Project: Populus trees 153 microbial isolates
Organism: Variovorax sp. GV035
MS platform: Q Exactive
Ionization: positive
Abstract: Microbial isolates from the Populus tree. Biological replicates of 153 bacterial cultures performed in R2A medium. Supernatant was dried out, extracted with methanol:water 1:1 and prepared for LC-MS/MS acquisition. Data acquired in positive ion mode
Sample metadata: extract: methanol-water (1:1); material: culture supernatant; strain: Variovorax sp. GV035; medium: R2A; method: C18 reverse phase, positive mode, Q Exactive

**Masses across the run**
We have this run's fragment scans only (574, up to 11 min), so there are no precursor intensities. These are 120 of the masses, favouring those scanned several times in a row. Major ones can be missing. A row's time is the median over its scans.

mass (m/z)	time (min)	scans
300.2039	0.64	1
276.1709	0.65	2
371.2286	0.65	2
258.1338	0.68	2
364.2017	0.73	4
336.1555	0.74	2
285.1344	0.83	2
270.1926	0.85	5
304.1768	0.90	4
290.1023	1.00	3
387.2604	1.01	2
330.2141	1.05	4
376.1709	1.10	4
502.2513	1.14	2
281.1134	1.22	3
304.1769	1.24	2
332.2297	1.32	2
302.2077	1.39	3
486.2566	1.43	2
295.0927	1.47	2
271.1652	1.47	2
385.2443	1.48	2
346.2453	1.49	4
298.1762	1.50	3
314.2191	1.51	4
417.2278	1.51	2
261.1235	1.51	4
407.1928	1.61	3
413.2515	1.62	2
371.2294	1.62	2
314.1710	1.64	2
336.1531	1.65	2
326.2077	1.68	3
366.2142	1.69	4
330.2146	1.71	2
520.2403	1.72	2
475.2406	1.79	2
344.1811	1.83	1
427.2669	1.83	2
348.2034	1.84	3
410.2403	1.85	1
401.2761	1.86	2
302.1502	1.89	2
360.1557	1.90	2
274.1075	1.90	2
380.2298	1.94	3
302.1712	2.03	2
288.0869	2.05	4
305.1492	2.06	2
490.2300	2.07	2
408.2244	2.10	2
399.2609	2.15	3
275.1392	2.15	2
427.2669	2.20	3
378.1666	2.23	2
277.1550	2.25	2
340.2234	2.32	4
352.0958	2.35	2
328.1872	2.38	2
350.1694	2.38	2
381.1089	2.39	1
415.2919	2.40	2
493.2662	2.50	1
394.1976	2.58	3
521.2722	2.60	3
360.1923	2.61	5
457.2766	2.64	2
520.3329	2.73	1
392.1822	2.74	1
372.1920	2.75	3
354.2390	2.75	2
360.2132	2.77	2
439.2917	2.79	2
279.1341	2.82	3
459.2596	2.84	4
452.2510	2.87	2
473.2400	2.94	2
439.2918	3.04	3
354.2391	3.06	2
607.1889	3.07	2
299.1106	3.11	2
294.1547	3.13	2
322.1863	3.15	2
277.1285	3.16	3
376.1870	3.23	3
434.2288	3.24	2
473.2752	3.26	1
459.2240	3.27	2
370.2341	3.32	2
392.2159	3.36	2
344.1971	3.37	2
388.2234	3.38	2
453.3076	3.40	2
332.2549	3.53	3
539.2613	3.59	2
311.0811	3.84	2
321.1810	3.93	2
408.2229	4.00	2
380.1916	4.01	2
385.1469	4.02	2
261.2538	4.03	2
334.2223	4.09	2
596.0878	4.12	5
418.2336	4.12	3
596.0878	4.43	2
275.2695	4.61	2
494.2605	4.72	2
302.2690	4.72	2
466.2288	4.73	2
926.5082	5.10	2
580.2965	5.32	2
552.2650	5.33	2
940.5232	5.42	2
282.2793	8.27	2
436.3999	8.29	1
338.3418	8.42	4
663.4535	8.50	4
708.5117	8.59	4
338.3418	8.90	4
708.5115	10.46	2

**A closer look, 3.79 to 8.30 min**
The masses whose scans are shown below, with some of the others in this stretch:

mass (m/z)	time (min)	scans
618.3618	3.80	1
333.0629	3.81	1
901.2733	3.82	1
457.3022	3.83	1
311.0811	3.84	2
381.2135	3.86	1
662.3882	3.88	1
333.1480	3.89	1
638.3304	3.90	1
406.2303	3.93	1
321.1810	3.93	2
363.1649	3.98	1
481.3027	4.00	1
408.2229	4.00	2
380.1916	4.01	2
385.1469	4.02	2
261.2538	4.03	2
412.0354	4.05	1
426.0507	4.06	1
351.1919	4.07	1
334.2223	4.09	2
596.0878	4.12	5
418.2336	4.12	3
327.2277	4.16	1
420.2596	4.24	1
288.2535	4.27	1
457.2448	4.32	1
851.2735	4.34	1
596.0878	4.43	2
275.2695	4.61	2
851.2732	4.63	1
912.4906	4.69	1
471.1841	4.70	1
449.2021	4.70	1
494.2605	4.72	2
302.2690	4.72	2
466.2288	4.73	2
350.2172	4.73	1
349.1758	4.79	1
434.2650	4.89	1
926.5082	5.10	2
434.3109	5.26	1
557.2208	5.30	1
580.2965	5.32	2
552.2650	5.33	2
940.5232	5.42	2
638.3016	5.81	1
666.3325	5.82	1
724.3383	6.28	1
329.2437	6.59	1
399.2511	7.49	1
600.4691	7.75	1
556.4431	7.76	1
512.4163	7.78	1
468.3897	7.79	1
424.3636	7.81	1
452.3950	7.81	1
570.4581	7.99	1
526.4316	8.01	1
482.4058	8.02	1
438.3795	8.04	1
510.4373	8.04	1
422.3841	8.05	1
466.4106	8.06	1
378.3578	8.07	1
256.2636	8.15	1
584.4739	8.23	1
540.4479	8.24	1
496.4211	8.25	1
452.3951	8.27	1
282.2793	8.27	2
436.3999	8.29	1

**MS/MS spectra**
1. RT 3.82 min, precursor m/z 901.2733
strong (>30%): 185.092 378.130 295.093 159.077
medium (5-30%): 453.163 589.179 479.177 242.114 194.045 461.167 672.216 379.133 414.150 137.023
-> Likely formula C39H44N6O19 ([M+H]+, ion C39H45N6O19+). Confidence 0.73. Likely class: Peptidomimetics.
Peak formulas, by exact mass: 378.130 = C17H20N3O7+; 295.093 = C13H15N2O6+; 242.114 = C10H16N3O4+; 194.045 = C9H8NO4+; 185.092 = C8H13N2O3+; 159.077 = C6H11N2O3+; 137.023 = C7H5O3+
Structure candidates for C39H44N6O19 [M+H]+, most likely first: Bacillibactin B, CC(O)C(NC(=O)CNC(=O)c1cccc(O)c1O)C(=O)OC(C)C(NC(=O)CNC(=O)c1cccc(O)c1O)C(=O)OC(C)C(NC(=O)CNC(=O)c1cccc(O)c1O)C(=O)O (0.38); something else (0.62)

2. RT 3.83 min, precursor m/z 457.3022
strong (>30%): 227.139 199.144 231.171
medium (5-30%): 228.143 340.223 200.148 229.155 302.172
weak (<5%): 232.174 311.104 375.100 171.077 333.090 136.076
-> Likely formula C22H40N4O6 ([M+H]+, ion C22H41N4O6+). Confidence 0.99. Likely class: Carboxylic acids and derivatives.
Peak formulas, by exact mass: 340.223 = C17H30N3O4+; 302.172 = C13H24N3O5+; 231.171 = C11H23N2O3+; 229.155 = C11H21N2O3+; 227.139 = C11H19N2O3+; 199.144 = C10H19N2O2+

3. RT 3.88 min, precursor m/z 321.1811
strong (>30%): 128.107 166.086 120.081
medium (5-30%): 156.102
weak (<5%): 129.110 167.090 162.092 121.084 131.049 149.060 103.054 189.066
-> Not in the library, but it fragments like Valylphenylalanine (CC(C)C(N)C(=O)NC(Cc1ccccc1)C(=O)O) offset by +56.0262 = +C3H4O. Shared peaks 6, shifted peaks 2. Formula C17H24N2O4, [M+H]+. The formula is firmer than the structure.
Peak formulas, by exact mass: 166.086 = C9H12NO2+; 149.060 = C9H9O2+; 131.049 = C9H7O+; 128.107 = C7H14NO+; 103.054 = C8H7+

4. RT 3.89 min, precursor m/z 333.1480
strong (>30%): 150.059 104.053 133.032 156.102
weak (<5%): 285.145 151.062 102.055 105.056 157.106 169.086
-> Likely formula C14H24N2O5S ([M+H]+, ion C14H25N2O5S+). Confidence 0.95.
Peak formulas, by exact mass: 285.145 = C13H21N2O5+; 156.102 = C8H14NO2+; 150.059 = C5H12NO2S+; 133.032 = C5H9O2S+; 104.053 = C4H10NS+

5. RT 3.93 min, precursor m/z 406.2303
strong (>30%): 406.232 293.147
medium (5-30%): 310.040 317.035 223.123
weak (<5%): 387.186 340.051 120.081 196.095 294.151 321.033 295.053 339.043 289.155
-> Likely formula C19H33N3O5 ([M+Na]+, ion C19H33N3NaO5+). Confidence 0.98.
Peak formulas, by exact mass: 406.232 = C19H33N3NaO5+ precursor; 293.147 = C13H22N2NaO4+; 223.123 = C15H15N2+; 196.095 = C8H15NNaO3+

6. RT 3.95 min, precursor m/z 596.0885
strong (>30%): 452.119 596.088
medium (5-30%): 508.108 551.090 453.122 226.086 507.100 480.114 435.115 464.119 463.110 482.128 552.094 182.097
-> Formula candidates: C25H26NO12S2+ 0.55. Under C25H26NO12S2+: assigned product ions: 508.108 C23H26NO8S2+, 482.128 C21H24NO12+, 226.086 C14H12NO2+, 182.097 C13H12N+.

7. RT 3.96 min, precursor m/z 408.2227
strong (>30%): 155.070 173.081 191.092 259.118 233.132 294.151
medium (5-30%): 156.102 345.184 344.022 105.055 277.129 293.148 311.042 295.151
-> Likely formula C18H30O9 ([M+NH4]+, ion C18H34NO9+). Confidence 0.97.
Peak formulas, by exact mass: 277.129 = C12H21O7+; 259.118 = C12H19O6+; 191.092 = C8H15O5+; 173.081 = C8H13O4+; 156.102 = C8H14NO2+; 155.070 = C8H11O3+; 105.055 = C4H9O3+

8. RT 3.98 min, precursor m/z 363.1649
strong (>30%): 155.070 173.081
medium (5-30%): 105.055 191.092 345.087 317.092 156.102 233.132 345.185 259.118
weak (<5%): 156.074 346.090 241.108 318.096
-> [M+H]+ of C16H26O9; best candidate, uncertain: CC(O)CC(=O)OC(C)CC(=O)OC(C)CC(=O)OC(C)CC(=O)O. Confidence 0.56.
Peak formulas, by exact mass: 259.118 = C12H19O6+; 191.092 = C8H15O5+; 173.081 = C8H13O4+; 155.070 = C8H11O3+; 105.055 = C4H9O3+
Structure candidates for C16H26O9 [M+H]+, most likely first: CC(O)CC(=O)OC(C)CC(=O)OC(C)CC(=O)OC(C)CC(=O)O (0.56); something else (0.44)

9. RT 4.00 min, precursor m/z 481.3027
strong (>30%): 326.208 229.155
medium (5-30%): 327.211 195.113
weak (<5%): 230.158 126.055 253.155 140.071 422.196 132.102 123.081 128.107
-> Likely formula C24H40N4O6 ([M+H]+, ion C24H41N4O6+). Confidence 1.00. Likely class: Polypeptides.
Peak formulas, by exact mass: 326.208 = C16H28N3O4+; 229.155 = C11H21N2O3+; 195.113 = C10H15N2O2+
Structure candidates for C24H40N4O6 [M+H]+, most likely first: CCC(C)C(NC(=O)C1CCCN1C(=O)C1CCCN1C(=O)C(NC(C)=O)C(C)CC)C(=O)O (in silico) (0.12); CCC(C)C(NC(C)=O)C(=O)N1CCCC1C(=O)N1CCCC1C(=O)NC(CC(C)C)C(=O)O (in silico) (0.06); something else (0.82)

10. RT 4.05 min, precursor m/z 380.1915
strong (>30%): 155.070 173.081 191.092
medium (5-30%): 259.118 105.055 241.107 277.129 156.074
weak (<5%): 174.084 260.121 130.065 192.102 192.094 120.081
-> Elutes with scan 8, and together they fit one molecule, C16H26O9, as [M+H]+ there and [M+NH4]+ here. [M+NH4]+ of C16H26O9; best candidate, uncertain: CC(O)CC(=O)OC(C)CC(=O)OC(C)CC(=O)OC(C)CC(=O)O. Confidence 0.57. Likely class: Carboxylic acids and derivatives.
Peak formulas, by exact mass: 277.129 = C12H21O7+; 259.118 = C12H19O6+; 191.092 = C8H15O5+; 173.081 = C8H13O4+; 155.070 = C8H11O3+; 105.055 = C4H9O3+
Structure candidates for C16H26O9 [M+NH4]+, most likely first: CC(O)CC(=O)OC(C)CC(=O)OC(C)CC(=O)OC(C)CC(=O)O (0.57); something else (0.43)

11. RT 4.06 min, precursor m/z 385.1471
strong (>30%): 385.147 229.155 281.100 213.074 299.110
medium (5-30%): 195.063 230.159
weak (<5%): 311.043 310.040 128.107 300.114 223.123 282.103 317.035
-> Appears at about the same time as scan 8, and together they fit one molecule, C16H26O9, as [M+H]+ there and [M+Na]+ here. That would make the ion C16H26NaO9+.
Peak formulas, by exact mass: 385.147 = C16H26NaO9+ precursor; 299.110 = C12H20NaO7+; 281.100 = C12H18NaO6+; 213.074 = C8H14NaO5+; 195.063 = C8H12NaO4+
Structure candidates for C16H26O9 [M+Na]+, most likely first: CC(O)CC(=O)OC(C)CC(=O)OC(C)CC(=O)OC(C)CC(=O)O (0.46); CC(=O)CC(=O)OCC(CCOC(=O)CC(C)O)OC(=O)CC(C)O (0.03); something else (0.51)

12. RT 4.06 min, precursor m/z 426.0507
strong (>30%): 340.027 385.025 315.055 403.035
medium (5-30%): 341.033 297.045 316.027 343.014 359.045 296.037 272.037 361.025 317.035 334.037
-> Formula candidates: C19H18Cl2NO6+ 0.17.

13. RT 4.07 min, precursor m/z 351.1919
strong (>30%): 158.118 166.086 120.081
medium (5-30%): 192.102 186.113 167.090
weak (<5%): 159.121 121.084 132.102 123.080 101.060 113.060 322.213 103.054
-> Likely formula C18H26N2O5 ([M+H]+, ion C18H27N2O5+). Confidence 0.97.
Peak formulas, by exact mass: 192.102 = C11H14NO2+; 186.113 = C9H16NO3+; 166.086 = C9H12NO2+; 158.118 = C8H16NO2+
Structure candidates for C18H26N2O5 [M+H]+, most likely first: CCC(C)C(NC(=O)C(C)O)C(=O)NC(Cc1ccccc1)C(=O)O (in silico) (0.15); CC(C)CC(NC(=O)C(C)O)C(=O)NC(Cc1ccccc1)C(=O)O (in silico) (0.03); something else (0.82)

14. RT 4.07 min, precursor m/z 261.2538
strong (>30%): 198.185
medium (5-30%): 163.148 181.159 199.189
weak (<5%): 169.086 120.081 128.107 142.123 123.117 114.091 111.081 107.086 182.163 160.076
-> Best ion formula, uncertain: C14H33N2O2+. Confidence 0.69.
Peak formulas, by exact mass: 198.185 = C12H24NO+

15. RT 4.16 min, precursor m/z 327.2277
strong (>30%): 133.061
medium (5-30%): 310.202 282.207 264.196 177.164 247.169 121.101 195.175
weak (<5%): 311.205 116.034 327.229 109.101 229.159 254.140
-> The ion is C17H31N2O4+. Confidence 1.00. Likely class: Carboxylic acids and derivatives.
Peak formulas, by exact mass: 327.229 = C17H31N2O4+ precursor; 310.202 = C17H28NO4+; 282.207 = C16H28NO3+; 264.196 = C16H26NO2+; 247.169 = C16H23O2+; 195.175 = C13H23O+; 177.164 = C13H21+; 133.061 = C4H9N2O3+; 121.101 = C9H13+

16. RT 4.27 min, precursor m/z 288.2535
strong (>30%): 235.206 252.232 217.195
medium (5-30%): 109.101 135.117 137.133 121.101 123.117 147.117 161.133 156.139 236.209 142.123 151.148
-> The ion is C16H34NO3+. Confidence 0.98.
Peak formulas, by exact mass: 252.232 = C16H30NO+; 235.206 = C16H27O+; 217.195 = C16H25+; 156.139 = C9H18NO+; 151.148 = C11H19+; 147.117 = C11H15+; 137.133 = C10H17+; 135.117 = C10H15+; 123.117 = C9H15+; 121.101 = C9H13+; 109.101 = C8H13+

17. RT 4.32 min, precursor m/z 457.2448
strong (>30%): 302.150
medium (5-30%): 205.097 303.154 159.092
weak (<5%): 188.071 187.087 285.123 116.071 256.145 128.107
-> Likely formula C24H32N4O5 ([M+H]+, ion C24H33N4O5+). Confidence 1.00.
Peak formulas, by exact mass: 302.150 = C16H20N3O3+; 205.097 = C11H13N2O2+; 159.092 = C10H11N2+
Structure candidates for C24H32N4O5 [M+H]+, most likely first: CCC(C)C(NC(C)=O)C(=O)N1CCCC1C(=O)NC(Cc1c[nH]c2ccccc12)C(=O)O (in silico) (0.11); something else (0.89)

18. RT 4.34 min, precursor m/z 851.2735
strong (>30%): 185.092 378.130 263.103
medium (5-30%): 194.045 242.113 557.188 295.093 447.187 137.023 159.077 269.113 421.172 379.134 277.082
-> Likely formula C39H42N6O16 ([M+H]+, ion C39H43N6O16+). Confidence 0.79. Likely class: Peptidomimetics.
Peak formulas, by exact mass: 378.130 = C17H20N3O7+; 295.093 = C13H15N2O6+; 269.113 = C12H17N2O5+; 263.103 = C13H15N2O4+; 242.113 = C10H16N3O4+; 194.045 = C9H8NO4+; 185.092 = C8H13N2O3+; 159.077 = C6H11N2O3+; 137.023 = C7H5O3+
Structure candidates for C39H42N6O16 [M+H]+, most likely first: Bacillibactin F, CC1OC(=O)C(NC(=O)CNC(=O)c2cccc(O)c2O)C(C)OC(=O)C(NC(=O)CNC(=O)c2cccc(O)c2O)C(C)OC(=O)C1NC(=O)CNC(=O)c1ccccc1 (0.11); something else (0.89)

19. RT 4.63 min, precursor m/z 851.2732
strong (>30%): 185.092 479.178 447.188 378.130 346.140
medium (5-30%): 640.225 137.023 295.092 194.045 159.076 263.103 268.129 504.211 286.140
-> Tentatively Bacillibactin F, CC1OC(=O)C(NC(=O)CNC(=O)c2cccc(O)c2O)C(C)OC(=O)C(NC(=O)CNC(=O)c2cccc(O)c2O)C(C)OC(=O)C1NC(=O)CNC(=O)c1ccccc1 or a related isomer (C39H42N6O16, [M+H]+). Confidence 0.50. Likely class: Peptidomimetics.
Peak formulas, by exact mass: 378.130 = C17H20N3O7+; 346.140 = C17H20N3O5+; 295.092 = C13H15N2O6+; 286.140 = C12H20N3O5+; 268.129 = C12H18N3O4+; 263.103 = C13H15N2O4+; 194.045 = C9H8NO4+; 185.092 = C8H13N2O3+; 159.076 = C6H11N2O3+; 137.023 = C7H5O3+
Structure candidates for C39H42N6O16 [M+H]+, most likely first: Bacillibactin F, CC1OC(=O)C(NC(=O)CNC(=O)c2cccc(O)c2O)C(C)OC(=O)C(NC(=O)CNC(=O)c2cccc(O)c2O)C(C)OC(=O)C1NC(=O)CNC(=O)c1ccccc1 (0.11); something else (0.89)

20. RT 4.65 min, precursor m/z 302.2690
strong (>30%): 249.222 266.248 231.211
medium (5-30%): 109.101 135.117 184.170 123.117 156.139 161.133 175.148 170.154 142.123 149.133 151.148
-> The ion is C17H36NO3+. Confidence 0.93.
Peak formulas, by exact mass: 266.248 = C17H32NO+; 249.222 = C17H29O+; 231.211 = C17H27+; 184.170 = C11H22NO+; 170.154 = C10H20NO+; 161.133 = C12H17+; 156.139 = C9H18NO+; 151.148 = C11H19+; 149.133 = C11H17+; 142.123 = C8H16NO+; 135.117 = C10H15+; 123.117 = C9H15+; 109.101 = C8H13+

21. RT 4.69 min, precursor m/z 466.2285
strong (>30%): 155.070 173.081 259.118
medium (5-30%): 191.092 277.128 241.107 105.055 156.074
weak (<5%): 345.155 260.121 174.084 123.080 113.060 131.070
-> Likely formula C20H32O11 ([M+NH4]+, ion C20H36NO11+). Confidence 0.99. Likely class: Carboxylic acids and derivatives.
Peak formulas, by exact mass: 345.155 = C16H25O8+; 277.128 = C12H21O7+; 259.118 = C12H19O6+; 241.107 = C12H17O5+; 191.092 = C8H15O5+; 173.081 = C8H13O4+; 155.070 = C8H11O3+; 105.055 = C4H9O3+
Structure candidates for C20H32O11 [M+NH4]+, most likely first: CC(O)CC(=O)OC(C)CC(=O)OC(C)CC(=O)OC(C)CC(=O)OC(C)CC(=O)O (0.38); something else (0.62)

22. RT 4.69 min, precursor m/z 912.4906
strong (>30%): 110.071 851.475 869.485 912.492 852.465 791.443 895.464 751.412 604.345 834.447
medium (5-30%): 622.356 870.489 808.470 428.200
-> Precursor loses NH3 to 895.464, HNCO to 869.485. Fragments with one fitting formula: 110.071 C5H8N3+.

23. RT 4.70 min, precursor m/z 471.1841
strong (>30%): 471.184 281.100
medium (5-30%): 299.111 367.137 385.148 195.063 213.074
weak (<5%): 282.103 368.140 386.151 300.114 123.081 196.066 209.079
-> Comes out with scan 21, and together they fit one molecule, C20H32O11, as [M+NH4]+ there and [M+Na]+ here. [M+Na]+ of C20H32O11, probably CC(O)CC(=O)OC(C)CC(=O)OC(C)CC(=O)OC(C)CC(=O)OC(C)CC(=O)O. Confidence 0.78. Likely class: Carboxylic acids and derivatives.
Peak formulas, by exact mass: 471.184 = C20H32NaO11+ precursor; 385.148 = C16H26NaO9+; 367.137 = C16H24NaO8+; 299.111 = C12H20NaO7+; 281.100 = C12H18NaO6+; 213.074 = C8H14NaO5+; 195.063 = C8H12NaO4+
Structure candidates for C20H32O11 [M+Na]+, most likely first: CC(O)CC(=O)OC(C)CC(=O)OC(C)CC(=O)OC(C)CC(=O)OC(C)CC(=O)O (0.78); something else (0.22)

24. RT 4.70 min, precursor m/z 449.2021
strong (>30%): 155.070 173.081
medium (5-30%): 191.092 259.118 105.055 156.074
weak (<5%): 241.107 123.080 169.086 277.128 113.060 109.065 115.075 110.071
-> Comes out with scan 23, and the two masses fit one molecule, C20H32O11, as [M+Na]+ there and [M+H]+ here. The ion is then C20H33O11+.
Peak formulas, by exact mass: 259.118 = C12H19O6+; 241.107 = C12H17O5+; 191.092 = C8H15O5+; 173.081 = C8H13O4+; 155.070 = C8H11O3+; 105.055 = C4H9O3+
Structure candidates for C20H32O11 [M+H]+, most likely first: CC(O)CC(=O)OC(C)CC(=O)OC(C)CC(=O)OC(C)CC(=O)OC(C)CC(=O)O (0.46); something else (0.54)

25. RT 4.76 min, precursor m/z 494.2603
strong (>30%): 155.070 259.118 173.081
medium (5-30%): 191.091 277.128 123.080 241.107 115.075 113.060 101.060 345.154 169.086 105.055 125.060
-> Likely formula C22H36O11 ([M+NH4]+, ion C22H40NO11+). This scan alone may not settle the call. Confidence 0.72.
Peak formulas, by exact mass: 345.154 = C16H25O8+; 277.128 = C12H21O7+; 259.118 = C12H19O6+; 241.107 = C12H17O5+; 191.091 = C8H15O5+; 173.081 = C8H13O4+; 169.086 = C9H13O3+; 155.070 = C8H11O3+; 125.060 = C7H9O2+; 123.080 = C8H11O+; 115.075 = C6H11O2+; 113.060 = C6H9O2+; 105.055 = C4H9O3+; 101.060 = C5H9O2+

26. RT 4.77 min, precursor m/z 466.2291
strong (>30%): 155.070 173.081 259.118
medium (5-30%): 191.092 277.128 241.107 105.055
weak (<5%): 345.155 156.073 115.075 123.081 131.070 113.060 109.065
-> Comes out with scan 23, and together they fit one molecule, C20H32O11, as [M+Na]+ there and [M+NH4]+ here. [M+NH4]+ of C20H32O11, probably CC(O)CC(=O)OC(C)CC(=O)OC(C)CC(=O)OC(C)CC(=O)OC(C)CC(=O)O. Confidence 0.71. Likely class: Carboxylic acids and derivatives.
Peak formulas, by exact mass: 345.155 = C16H25O8+; 277.128 = C12H21O7+; 259.118 = C12H19O6+; 241.107 = C12H17O5+; 191.092 = C8H15O5+; 173.081 = C8H13O4+; 155.070 = C8H11O3+; 105.055 = C4H9O3+
Structure candidates for C20H32O11 [M+NH4]+, most likely first: CC(O)CC(=O)OC(C)CC(=O)OC(C)CC(=O)OC(C)CC(=O)OC(C)CC(=O)O (0.71); something else (0.29)

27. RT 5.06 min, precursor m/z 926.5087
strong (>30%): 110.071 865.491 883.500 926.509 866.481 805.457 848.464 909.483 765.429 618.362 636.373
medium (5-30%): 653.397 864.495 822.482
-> Precursor loses NH3 to 909.483, C6H6 to 848.464. Fragments with one fitting formula: 110.071 C5H8N3+.

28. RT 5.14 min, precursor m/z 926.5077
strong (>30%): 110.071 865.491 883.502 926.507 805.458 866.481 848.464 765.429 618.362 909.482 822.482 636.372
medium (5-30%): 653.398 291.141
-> Precursor loses NH3 to 909.482, HNCO to 883.502. Fragments with one fitting formula: 110.071 C5H8N3+.

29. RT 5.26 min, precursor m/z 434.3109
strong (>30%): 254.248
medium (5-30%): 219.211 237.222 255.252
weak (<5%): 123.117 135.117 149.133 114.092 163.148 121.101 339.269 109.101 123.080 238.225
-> Best ion formula, uncertain: C22H44NO7+. Confidence 0.59.
Peak formulas, by exact mass: 254.248 = C16H32NO+; 237.222 = C16H29O+; 219.211 = C16H27+

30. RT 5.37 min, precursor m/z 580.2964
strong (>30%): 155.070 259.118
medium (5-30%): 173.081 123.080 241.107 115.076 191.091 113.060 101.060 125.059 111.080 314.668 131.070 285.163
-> Likely formula C26H42O13 ([M+NH4]+, ion C26H46NO13+). Confidence 0.90. Likely class: Carboxylic acids and derivatives.
Peak formulas, by exact mass: 259.118 = C12H19O6+; 241.107 = C12H17O5+; 191.091 = C8H15O5+; 173.081 = C8H13O4+; 155.070 = C8H11O3+; 131.070 = C6H11O3+; 125.059 = C7H9O2+; 123.080 = C8H11O+; 115.076 = C6H11O2+; 113.060 = C6H9O2+; 111.080 = C7H11O+; 101.060 = C5H9O2+
Structure candidates for C26H42O13 [M+NH4]+, most likely first: CCOC(=O)CC(C)OC(=O)CC(C)OC(=O)CC(C)OC(=O)CC(C)OC(=O)CC(C)OC(=O)CC(C)O (in silico) (0.13); something else (0.87)

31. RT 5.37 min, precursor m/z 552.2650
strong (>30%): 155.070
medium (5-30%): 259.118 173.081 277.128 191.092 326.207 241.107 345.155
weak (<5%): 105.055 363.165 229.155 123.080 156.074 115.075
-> [M+NH4]+ of C24H38O13, probably CC(O)CC(=O)OC(C)CC(=O)OC(C)CC(=O)OC(C)CC(=O)OC(C)CC(=O)OC(C)CC(=O)O. Confidence 0.74. Likely class: Carboxylic acids and derivatives.
Peak formulas, by exact mass: 363.165 = C16H27O9+; 345.155 = C16H25O8+; 277.128 = C12H21O7+; 259.118 = C12H19O6+; 241.107 = C12H17O5+; 191.092 = C8H15O5+; 173.081 = C8H13O4+; 155.070 = C8H11O3+; 123.080 = C8H11O+; 105.055 = C4H9O3+
Structure candidates for C24H38O13 [M+NH4]+, most likely first: CC(O)CC(=O)OC(C)CC(=O)OC(C)CC(=O)OC(C)CC(=O)OC(C)CC(=O)OC(C)CC(=O)O (0.74); something else (0.26)

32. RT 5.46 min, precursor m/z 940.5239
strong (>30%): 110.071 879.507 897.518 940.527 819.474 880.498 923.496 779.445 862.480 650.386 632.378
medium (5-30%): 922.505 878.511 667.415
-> Precursor loses NH3 to 923.496, HNCO to 897.518, C6H6 to 862.480. Fragments with one fitting formula: 110.071 C5H8N3+.

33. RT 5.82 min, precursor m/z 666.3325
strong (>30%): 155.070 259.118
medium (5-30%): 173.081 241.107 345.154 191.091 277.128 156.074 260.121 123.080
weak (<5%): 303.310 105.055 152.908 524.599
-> Likely formula C30H48O15 ([M+NH4]+, ion C30H52NO15+). Confidence 0.96. Likely class: Carboxylic acids and derivatives.
Peak formulas, by exact mass: 345.154 = C16H25O8+; 277.128 = C12H21O7+; 259.118 = C12H19O6+; 241.107 = C12H17O5+; 191.091 = C8H15O5+; 173.081 = C8H13O4+; 155.070 = C8H11O3+; 123.080 = C8H11O+
Structure candidates for C30H48O15 [M+NH4]+, most likely first: CCOC(=O)CC(C)OC(=O)CC(C)OC(=O)CC(C)OC(=O)CC(C)OC(=O)CC(C)OC(=O)CC(C)OC(=O)CC(C)O (in silico) (0.11); something else (0.89)

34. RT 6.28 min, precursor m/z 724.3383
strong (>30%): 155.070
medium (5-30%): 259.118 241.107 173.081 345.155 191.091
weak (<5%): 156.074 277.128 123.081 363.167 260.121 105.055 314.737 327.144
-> Likely formula C32H50O17 ([M+NH4]+, ion C32H54NO17+). Confidence 0.98. Likely class: Carboxylic acids and derivatives.
Peak formulas, by exact mass: 345.155 = C16H25O8+; 277.128 = C12H21O7+; 259.118 = C12H19O6+; 241.107 = C12H17O5+; 191.091 = C8H15O5+; 173.081 = C8H13O4+; 155.070 = C8H11O3+
Structure candidates for C32H50O17 [M+NH4]+, most likely first: CC(O)CC(=O)OC(C)CC(=O)OC(C)CC(=O)OC(C)CC(=O)OC(C)CC(=O)OC(C)CC(=O)OC(C)CC(=O)OC(C)CC(=O)O (in silico) (0.24); something else (0.76)

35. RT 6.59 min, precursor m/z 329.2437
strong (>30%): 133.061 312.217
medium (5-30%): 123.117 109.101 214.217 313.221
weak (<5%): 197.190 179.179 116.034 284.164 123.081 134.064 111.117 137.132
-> Likely formula C17H32N2O4 ([M+H]+, ion C17H33N2O4+). Confidence 0.99.
Peak formulas, by exact mass: 312.217 = C17H30NO4+; 214.217 = C13H28NO+; 197.190 = C13H25O+; 179.179 = C13H23+; 133.061 = C4H9N2O3+; 123.117 = C9H15+; 109.101 = C8H13+

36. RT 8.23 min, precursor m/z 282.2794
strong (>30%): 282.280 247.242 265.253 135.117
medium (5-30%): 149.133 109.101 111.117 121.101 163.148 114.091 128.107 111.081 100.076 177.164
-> Tentatively the lipid FA 18:1 amide (C18H35NO, [M+H]+). Confidence 0.52.
Peak formulas, by exact mass: 282.280 = C18H36NO+ precursor; 265.253 = C18H33O+; 247.242 = C18H31+; 149.133 = C11H17+; 135.117 = C10H15+; 128.107 = C7H14NO+; 121.101 = C9H13+; 114.091 = C6H12NO+; 111.117 = C8H15+; 111.081 = C7H11O+; 109.101 = C8H13+; 100.076 = C5H10NO+

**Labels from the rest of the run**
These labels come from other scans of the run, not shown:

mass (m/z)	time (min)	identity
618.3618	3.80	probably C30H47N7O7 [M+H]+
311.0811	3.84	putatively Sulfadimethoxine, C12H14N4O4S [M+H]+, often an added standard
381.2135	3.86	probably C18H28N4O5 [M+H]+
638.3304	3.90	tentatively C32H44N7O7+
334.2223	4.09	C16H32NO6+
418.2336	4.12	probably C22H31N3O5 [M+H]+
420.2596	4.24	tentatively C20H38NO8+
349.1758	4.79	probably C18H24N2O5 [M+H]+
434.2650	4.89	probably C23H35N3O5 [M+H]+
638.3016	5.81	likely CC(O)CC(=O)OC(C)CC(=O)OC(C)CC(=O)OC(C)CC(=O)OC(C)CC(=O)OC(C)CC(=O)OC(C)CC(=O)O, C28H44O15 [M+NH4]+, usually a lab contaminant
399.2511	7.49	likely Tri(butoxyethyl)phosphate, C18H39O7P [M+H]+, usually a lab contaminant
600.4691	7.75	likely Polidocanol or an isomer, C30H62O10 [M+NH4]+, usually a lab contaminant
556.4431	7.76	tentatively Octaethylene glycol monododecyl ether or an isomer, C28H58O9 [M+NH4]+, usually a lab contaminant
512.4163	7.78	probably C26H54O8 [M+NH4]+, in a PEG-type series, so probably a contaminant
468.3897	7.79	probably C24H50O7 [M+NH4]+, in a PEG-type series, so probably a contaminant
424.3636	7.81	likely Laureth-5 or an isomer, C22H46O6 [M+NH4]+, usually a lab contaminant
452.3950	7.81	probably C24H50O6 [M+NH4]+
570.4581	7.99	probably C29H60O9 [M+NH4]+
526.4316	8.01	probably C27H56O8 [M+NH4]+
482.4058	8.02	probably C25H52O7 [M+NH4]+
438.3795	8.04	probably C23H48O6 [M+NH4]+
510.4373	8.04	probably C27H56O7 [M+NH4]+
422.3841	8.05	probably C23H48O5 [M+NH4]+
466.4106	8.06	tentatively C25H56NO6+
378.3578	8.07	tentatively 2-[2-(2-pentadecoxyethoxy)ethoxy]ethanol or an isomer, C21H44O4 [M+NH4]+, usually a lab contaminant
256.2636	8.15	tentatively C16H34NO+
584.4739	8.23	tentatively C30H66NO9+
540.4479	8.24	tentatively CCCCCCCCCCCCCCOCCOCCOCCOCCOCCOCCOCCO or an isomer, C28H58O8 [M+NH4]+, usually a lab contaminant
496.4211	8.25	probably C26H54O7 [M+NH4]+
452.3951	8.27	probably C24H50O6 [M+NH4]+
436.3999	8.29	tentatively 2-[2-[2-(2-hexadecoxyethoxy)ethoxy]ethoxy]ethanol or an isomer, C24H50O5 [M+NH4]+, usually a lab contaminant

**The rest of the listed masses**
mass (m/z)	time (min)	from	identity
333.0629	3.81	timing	probably [M+Na]+ of the molecule that gives 311.0811 (putatively Sulfadimethoxine), often an added standard
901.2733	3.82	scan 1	probably C39H44N6O19 [M+H]+
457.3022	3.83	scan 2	probably C22H40N4O6 [M+H]+
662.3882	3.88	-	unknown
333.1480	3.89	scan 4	probably C14H24N2O5S [M+H]+
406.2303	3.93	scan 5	probably C19H33N3O5 [M+Na]+
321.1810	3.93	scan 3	probably C17H24N2O4 [M+H]+
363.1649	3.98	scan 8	tentatively CC(O)CC(=O)OC(C)CC(=O)OC(C)CC(=O)OC(C)CC(=O)O, C16H26O9 [M+H]+
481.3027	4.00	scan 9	probably C24H40N4O6 [M+H]+
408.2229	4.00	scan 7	probably C18H30O9 [M+NH4]+
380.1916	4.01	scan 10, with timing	probably [M+NH4]+ of the molecule that gives 363.1649 (C16H26O9)
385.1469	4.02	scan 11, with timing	probably [M+Na]+ of the molecule that gives 363.1649 (C16H26O9)
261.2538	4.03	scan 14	tentatively C14H33N2O2+
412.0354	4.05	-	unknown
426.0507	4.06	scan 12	unknown
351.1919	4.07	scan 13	probably C18H26N2O5 [M+H]+
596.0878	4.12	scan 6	unknown
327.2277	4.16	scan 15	C17H31N2O4+
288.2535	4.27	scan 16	C16H34NO3+
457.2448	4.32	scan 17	probably C24H32N4O5 [M+H]+
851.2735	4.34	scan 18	probably C39H42N6O16 [M+H]+
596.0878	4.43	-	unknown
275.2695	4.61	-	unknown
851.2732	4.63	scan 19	tentatively Bacillibactin F or an isomer, C39H42N6O16 [M+H]+
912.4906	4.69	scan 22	unknown
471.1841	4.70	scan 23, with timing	probably [M+Na]+ of the molecule that gives 466.2288 (C20H32O11)
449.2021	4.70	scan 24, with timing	probably [M+H]+ of the molecule that gives 466.2288 (C20H32O11)
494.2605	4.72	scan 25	probably C22H36O11 [M+NH4]+
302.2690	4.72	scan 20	C17H36NO3+
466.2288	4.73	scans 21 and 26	likely CC(O)CC(=O)OC(C)CC(=O)OC(C)CC(=O)OC(C)CC(=O)OC(C)CC(=O)O, C20H32O11 [M+NH4]+
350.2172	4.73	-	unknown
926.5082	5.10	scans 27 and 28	unknown
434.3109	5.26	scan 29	tentatively C22H44NO7+
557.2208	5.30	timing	probably [M+Na]+ of the molecule that gives 552.2650 (C24H38O13), usually a lab contaminant
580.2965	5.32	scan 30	probably C26H42O13 [M+NH4]+
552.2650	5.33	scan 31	likely CC(O)CC(=O)OC(C)CC(=O)OC(C)CC(=O)OC(C)CC(=O)OC(C)CC(=O)OC(C)CC(=O)O, C24H38O13 [M+NH4]+, usually a lab contaminant
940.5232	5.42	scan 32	unknown
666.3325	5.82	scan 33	probably C30H48O15 [M+NH4]+
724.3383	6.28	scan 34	probably C32H50O17 [M+NH4]+
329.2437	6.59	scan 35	probably C17H32N2O4 [M+H]+
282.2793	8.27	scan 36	tentatively FA 18:1 amide, C18H35NO [M+H]+, usually a lab contaminant

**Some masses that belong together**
- At 3.84 min, 2 masses probably come from one molecule, putatively Sulfadimethoxine (C12H14N4O4S), often an added standard: 311.0811 [M+H]+ and 333.0629 [M+Na]+.
- At 3.98 min, 3 masses probably come from one molecule, tentatively CC(O)CC(=O)OC(C)CC(=O)OC(C)CC(=O)OC(C)CC(=O)O (C16H26O9): 363.1649 [M+H]+, 385.1469 [M+Na]+ and 380.1916 [M+NH4]+.
- At 4.73 min, 3 masses probably come from one molecule, likely CC(O)CC(=O)OC(C)CC(=O)OC(C)CC(=O)OC(C)CC(=O)OC(C)CC(=O)O (C20H32O11): 466.2288 [M+NH4]+, 449.2021 [M+H]+ and 471.1841 [M+Na]+.
- At 5.33 min, 2 masses probably come from one molecule, likely CC(O)CC(=O)OC(C)CC(=O)OC(C)CC(=O)OC(C)CC(=O)OC(C)CC(=O)OC(C)CC(=O)O (C24H38O13), usually a lab contaminant: 552.2650 [M+NH4]+ and 557.2208 [M+Na]+.